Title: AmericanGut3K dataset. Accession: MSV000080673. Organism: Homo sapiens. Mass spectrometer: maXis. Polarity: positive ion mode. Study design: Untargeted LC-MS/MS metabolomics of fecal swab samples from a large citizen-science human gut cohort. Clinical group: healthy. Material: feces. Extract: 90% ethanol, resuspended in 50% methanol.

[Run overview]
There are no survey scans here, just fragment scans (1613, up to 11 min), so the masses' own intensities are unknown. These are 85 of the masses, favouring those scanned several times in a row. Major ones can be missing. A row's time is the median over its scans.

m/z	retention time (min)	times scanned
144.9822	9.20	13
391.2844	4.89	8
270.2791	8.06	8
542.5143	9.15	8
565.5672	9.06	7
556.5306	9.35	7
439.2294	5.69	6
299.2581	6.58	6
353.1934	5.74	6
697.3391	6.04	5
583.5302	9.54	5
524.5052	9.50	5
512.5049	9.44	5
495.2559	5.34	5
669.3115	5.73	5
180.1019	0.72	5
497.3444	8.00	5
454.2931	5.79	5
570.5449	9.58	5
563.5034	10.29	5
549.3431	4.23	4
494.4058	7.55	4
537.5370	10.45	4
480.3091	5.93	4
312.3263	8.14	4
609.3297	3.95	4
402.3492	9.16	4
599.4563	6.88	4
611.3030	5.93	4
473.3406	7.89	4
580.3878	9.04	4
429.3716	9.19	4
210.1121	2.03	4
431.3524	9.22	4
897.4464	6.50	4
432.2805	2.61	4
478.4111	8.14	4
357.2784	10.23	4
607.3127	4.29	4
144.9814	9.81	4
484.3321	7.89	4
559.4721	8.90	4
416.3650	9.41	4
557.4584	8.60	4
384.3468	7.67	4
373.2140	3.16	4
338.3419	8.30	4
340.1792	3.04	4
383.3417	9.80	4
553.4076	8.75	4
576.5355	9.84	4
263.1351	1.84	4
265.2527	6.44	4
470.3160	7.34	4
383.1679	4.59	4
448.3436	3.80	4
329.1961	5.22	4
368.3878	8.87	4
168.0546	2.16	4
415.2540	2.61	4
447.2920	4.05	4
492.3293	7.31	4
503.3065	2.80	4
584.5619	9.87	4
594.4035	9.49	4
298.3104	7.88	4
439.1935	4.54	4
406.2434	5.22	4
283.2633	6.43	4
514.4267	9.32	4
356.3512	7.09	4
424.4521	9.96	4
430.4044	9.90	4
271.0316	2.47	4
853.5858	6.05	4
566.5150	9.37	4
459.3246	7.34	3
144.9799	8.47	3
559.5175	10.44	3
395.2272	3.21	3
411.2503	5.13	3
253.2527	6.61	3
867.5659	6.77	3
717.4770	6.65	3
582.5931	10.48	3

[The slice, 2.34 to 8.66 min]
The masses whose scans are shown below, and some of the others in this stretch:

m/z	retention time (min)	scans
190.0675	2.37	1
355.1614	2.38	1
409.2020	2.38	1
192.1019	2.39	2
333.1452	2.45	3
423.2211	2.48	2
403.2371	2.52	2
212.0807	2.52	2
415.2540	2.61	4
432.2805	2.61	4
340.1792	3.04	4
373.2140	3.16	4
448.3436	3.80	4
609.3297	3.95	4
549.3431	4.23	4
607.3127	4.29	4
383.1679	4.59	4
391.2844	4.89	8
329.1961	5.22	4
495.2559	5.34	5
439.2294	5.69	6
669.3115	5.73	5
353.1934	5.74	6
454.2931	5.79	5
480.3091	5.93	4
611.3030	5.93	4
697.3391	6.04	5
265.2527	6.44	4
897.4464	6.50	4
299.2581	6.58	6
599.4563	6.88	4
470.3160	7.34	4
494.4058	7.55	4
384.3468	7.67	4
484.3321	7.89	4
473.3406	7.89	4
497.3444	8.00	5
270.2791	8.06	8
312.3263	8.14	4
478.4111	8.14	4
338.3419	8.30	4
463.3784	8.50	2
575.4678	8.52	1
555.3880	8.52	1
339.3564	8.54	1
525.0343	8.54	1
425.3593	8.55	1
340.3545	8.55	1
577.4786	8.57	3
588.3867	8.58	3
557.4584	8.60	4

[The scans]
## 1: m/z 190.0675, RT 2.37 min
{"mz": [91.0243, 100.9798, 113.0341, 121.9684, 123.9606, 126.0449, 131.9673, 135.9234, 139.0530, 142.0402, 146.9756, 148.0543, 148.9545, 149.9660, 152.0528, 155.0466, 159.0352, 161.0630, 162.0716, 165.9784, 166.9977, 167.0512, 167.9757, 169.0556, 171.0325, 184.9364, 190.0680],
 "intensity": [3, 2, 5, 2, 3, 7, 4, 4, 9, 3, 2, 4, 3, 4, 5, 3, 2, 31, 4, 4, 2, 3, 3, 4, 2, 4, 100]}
Neutral losses: CO to 162.0716. Fragments with one fitting formula: 113.0341 C4H5N2O2+.

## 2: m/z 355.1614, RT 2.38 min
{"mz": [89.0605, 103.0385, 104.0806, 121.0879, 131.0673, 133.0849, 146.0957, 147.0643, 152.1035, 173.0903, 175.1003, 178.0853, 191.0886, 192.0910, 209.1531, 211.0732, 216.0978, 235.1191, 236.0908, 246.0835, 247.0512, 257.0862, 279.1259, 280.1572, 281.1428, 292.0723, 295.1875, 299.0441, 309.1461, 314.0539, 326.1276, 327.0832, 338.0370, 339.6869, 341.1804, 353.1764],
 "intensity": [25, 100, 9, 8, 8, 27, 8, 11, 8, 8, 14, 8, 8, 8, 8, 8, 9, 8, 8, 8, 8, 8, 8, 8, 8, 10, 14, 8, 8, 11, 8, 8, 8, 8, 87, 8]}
Ion formula probably C14H27O10+. A better scan would help confirm this. (p = 0.78).
Chance of each structure for C14H26O10 [M+H]+: O=C(O)OCCCOCCOCCOCCOCCCOC(=O)O: 0.15; COCCOC(=O)OCCOC(C)COCCOC(=O)OCCO: 0.06; CC(O)COC(=O)OCCOC(C)COCCOC(=O)OCCO: 0.04; other: 0.75
Peak formulas, by exact mass: 257.0862: C8H17O9+ (loss of C6H10O); 209.1531: C13H21O2+; 147.0643: C6H11O4+; 133.0849: C6H13O3+; 103.0385: C4H7O3+; 89.0605: C4H9O2+

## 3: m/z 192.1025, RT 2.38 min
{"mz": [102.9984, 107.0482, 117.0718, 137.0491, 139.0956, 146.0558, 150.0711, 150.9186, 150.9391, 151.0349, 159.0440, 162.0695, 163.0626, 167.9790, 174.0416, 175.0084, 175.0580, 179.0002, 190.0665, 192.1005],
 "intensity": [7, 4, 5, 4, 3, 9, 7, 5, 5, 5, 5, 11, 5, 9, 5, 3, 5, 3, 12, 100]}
Ion formula probably C11H14NO2+. A better scan would help confirm this.

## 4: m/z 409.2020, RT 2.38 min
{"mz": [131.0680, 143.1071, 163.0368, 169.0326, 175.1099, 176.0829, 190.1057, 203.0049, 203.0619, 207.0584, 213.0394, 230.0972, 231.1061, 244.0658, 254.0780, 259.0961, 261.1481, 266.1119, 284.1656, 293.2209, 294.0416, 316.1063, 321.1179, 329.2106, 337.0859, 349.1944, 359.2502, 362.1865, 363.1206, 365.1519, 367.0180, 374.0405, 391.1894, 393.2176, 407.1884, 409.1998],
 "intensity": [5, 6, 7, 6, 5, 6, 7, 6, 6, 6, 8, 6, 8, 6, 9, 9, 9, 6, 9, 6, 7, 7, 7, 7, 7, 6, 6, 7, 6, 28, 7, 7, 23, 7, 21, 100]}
Neutral losses: H2O to 391.1894. Fragments with one fitting formula: 143.1071 C8H15O2+.

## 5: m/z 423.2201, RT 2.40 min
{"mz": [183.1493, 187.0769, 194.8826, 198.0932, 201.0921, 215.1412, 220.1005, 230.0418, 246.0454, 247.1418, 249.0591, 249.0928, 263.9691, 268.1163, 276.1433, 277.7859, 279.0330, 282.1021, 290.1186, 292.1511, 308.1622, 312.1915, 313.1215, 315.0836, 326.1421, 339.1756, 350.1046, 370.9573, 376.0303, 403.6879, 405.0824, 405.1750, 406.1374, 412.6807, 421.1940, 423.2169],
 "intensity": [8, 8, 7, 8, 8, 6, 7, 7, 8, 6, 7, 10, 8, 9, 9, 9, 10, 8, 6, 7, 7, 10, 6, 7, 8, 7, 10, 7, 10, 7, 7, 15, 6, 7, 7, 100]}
Ion formula probably C26H32ClN2O+. A better scan would help confirm this.

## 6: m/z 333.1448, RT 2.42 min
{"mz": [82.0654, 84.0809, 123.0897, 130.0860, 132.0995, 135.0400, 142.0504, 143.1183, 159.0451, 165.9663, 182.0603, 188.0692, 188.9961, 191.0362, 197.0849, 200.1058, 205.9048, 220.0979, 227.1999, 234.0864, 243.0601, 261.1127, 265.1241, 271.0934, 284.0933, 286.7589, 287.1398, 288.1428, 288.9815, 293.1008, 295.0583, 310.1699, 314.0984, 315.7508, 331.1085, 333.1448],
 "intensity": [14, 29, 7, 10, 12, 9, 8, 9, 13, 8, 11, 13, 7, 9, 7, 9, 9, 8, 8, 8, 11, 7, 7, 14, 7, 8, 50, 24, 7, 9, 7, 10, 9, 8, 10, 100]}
Ion formula probably C17H21N2O5+. A better scan would help confirm this.

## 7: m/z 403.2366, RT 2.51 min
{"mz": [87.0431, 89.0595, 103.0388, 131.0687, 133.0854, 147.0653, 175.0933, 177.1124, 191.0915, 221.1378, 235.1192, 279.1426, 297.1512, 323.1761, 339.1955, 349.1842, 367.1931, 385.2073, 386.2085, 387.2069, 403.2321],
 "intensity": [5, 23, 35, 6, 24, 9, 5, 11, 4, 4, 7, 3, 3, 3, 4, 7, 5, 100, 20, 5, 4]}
Probably not a sample metabolite as such: magnesium adduct ion, MgC14H36N4O6Na+. (p = 0.73)

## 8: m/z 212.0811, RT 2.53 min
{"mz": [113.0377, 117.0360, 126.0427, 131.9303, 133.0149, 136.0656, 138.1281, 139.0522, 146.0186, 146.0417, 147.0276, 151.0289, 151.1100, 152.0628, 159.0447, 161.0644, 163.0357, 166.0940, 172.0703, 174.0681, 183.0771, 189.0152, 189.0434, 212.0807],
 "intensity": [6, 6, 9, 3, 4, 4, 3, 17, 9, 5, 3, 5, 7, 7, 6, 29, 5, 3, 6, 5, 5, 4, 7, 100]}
Fragments with one fitting formula: 113.0377 C9H5+.

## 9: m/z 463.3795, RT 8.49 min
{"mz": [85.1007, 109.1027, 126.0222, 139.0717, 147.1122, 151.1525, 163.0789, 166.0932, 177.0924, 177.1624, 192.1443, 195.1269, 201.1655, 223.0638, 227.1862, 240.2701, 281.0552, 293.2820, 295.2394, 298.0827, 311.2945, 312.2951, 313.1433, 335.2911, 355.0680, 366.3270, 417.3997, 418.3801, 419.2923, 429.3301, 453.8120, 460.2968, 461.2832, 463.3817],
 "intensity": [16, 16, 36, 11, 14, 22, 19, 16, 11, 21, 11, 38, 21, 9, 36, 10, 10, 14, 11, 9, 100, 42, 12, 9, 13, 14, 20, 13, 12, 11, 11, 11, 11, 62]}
Fragments with one fitting formula: 147.1122 C6H15N2O2+, 85.1007 C6H13+.

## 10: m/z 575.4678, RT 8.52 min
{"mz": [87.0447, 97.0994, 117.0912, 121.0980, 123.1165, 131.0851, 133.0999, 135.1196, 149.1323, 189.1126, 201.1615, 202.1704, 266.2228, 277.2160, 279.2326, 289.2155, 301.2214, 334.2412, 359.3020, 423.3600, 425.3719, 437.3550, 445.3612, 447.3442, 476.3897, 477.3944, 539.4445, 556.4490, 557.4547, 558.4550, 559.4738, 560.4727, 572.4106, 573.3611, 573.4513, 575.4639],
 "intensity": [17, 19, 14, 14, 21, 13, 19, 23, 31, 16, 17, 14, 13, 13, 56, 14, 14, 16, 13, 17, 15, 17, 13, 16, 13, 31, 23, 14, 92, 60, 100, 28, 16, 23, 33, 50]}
Composition C36H63O5+; not identified further.

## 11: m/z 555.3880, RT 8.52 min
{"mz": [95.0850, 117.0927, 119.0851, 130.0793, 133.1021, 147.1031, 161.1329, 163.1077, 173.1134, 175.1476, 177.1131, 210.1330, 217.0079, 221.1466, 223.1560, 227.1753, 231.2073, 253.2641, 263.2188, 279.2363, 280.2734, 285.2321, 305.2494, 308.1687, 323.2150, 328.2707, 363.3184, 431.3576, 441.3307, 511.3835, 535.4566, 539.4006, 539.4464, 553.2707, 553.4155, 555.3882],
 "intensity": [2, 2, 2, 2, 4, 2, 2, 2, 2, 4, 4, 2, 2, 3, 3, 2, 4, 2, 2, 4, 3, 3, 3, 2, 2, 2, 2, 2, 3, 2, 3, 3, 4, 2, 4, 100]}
Ion formula probably C29H56NaO8+. Another ion of the same compound would help confirm this.

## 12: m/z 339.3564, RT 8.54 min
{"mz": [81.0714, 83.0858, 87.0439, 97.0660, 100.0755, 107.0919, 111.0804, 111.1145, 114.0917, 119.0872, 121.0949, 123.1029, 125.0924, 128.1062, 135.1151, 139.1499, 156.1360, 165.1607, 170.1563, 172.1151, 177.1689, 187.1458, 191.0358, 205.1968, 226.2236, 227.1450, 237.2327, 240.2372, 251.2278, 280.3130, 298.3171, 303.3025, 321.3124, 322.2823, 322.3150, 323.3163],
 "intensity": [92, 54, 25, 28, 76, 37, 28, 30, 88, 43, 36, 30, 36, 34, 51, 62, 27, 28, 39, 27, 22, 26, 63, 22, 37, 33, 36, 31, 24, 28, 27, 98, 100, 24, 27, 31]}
Fragments with one fitting formula: 114.0917 C6H12NO+, 87.0439 C4H7O2+, 83.0858 C6H11+.

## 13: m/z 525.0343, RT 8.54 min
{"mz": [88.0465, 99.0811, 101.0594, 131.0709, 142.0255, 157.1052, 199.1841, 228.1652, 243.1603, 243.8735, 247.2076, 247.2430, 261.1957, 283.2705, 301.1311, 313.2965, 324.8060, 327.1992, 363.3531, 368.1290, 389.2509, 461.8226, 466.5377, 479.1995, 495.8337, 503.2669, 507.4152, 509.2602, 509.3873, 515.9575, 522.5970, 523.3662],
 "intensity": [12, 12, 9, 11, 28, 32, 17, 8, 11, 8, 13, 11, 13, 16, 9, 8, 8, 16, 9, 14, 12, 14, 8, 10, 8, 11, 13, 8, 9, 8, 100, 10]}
Fragments with one fitting formula: 131.0709 C6H11O3+, 99.0811 C6H11O+.

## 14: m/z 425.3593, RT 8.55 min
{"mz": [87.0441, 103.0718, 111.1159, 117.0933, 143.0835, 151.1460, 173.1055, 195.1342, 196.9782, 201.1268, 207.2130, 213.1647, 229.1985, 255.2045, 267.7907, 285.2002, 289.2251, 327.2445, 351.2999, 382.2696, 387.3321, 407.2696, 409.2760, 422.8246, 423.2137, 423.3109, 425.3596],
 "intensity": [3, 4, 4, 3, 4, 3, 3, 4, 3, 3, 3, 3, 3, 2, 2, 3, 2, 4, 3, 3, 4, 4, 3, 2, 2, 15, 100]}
Ion formula probably C26H49O4+. A better scan would help confirm this.

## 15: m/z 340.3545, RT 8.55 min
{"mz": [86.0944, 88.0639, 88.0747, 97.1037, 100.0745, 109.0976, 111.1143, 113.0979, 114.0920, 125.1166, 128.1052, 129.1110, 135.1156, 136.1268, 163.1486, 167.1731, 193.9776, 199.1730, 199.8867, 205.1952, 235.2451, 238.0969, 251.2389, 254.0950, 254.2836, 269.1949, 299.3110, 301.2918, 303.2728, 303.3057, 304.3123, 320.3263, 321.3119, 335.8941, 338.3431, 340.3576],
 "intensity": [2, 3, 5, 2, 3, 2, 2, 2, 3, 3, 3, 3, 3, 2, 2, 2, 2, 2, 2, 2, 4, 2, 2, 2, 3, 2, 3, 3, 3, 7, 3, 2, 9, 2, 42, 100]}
Fragments with one fitting formula: 114.0920 C6H12NO+, 88.0747 C4H10NO+.

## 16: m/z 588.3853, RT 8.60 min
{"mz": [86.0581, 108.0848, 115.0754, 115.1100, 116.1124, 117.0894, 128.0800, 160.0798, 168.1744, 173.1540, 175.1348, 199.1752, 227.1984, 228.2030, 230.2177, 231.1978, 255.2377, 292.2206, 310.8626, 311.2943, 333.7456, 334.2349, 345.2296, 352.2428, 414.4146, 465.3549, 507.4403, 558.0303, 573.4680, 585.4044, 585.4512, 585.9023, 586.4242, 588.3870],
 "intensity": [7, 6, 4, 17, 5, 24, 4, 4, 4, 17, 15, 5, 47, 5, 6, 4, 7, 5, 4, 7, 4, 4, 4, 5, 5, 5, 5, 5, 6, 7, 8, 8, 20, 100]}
Fragments with one fitting formula: 173.1540 C10H21O2+, 168.1744 C11H22N+, 115.0754 C6H11O2+.

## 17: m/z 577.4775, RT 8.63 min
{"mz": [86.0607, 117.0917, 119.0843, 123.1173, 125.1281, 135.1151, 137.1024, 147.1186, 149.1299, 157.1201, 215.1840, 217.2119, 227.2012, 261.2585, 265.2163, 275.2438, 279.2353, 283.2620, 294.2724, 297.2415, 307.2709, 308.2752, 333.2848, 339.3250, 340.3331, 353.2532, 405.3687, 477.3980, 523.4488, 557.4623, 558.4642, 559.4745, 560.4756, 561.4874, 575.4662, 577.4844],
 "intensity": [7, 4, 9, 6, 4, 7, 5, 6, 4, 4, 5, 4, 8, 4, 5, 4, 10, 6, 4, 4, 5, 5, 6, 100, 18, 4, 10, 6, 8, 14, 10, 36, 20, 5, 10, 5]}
Fragments with one fitting formula: 123.1173 C9H15+, 86.0607 C4H8NO+.

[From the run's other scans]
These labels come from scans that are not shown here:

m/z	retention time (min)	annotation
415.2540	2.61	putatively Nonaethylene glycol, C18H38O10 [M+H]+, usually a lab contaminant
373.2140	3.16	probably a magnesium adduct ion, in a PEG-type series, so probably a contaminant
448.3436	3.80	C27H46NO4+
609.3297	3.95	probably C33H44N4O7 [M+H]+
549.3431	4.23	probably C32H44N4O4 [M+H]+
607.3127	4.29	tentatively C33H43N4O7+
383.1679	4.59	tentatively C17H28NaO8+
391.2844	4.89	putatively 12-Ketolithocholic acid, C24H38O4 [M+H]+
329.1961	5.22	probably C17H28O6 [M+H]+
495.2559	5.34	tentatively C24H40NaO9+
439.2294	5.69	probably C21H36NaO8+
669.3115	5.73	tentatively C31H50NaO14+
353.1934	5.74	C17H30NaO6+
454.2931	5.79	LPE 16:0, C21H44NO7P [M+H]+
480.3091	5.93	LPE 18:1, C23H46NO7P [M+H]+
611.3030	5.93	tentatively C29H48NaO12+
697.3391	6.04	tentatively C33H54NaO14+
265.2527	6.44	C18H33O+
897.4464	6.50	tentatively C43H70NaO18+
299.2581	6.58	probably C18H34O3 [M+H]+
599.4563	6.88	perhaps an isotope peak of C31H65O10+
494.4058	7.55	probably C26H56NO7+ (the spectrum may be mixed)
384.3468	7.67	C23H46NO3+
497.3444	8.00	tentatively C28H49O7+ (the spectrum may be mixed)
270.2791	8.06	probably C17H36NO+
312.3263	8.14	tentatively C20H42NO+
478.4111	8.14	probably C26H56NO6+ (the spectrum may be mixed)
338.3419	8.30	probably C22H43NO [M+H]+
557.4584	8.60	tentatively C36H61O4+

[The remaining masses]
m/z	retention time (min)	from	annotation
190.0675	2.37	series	likely an ethoxylated polymer, in a series 44.026 Da apart in neutral mass
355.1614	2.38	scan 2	tentatively C14H27O10+
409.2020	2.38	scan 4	unlabelled
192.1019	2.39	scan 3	tentatively C11H14NO2+
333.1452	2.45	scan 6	tentatively C17H21N2O5+
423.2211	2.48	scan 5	tentatively C26H32ClN2O+
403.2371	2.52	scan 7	probably a magnesium adduct ion
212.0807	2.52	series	likely an ethoxylated polymer, in a series 44.026 Da apart in neutral mass
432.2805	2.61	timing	probably [M+NH4]+ of the molecule that gives 415.2540 (putatively Nonaethylene glycol), usually a lab contaminant
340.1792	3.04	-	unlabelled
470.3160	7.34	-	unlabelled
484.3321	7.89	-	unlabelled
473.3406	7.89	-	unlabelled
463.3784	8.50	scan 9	unlabelled
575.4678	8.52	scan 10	probably C36H63O5+
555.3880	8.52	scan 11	tentatively C29H56NaO8+
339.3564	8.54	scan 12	unlabelled
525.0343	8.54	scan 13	unlabelled
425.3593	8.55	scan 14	tentatively C26H49O4+
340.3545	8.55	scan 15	unlabelled
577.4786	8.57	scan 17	unlabelled
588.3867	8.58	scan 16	unlabelled

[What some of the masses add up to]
- At 2.61 min, 2 masses probably come from one molecule, putatively Nonaethylene glycol (C18H38O10), usually a lab contaminant: 415.2540 [M+H]+ and 432.2805 [M+NH4]+.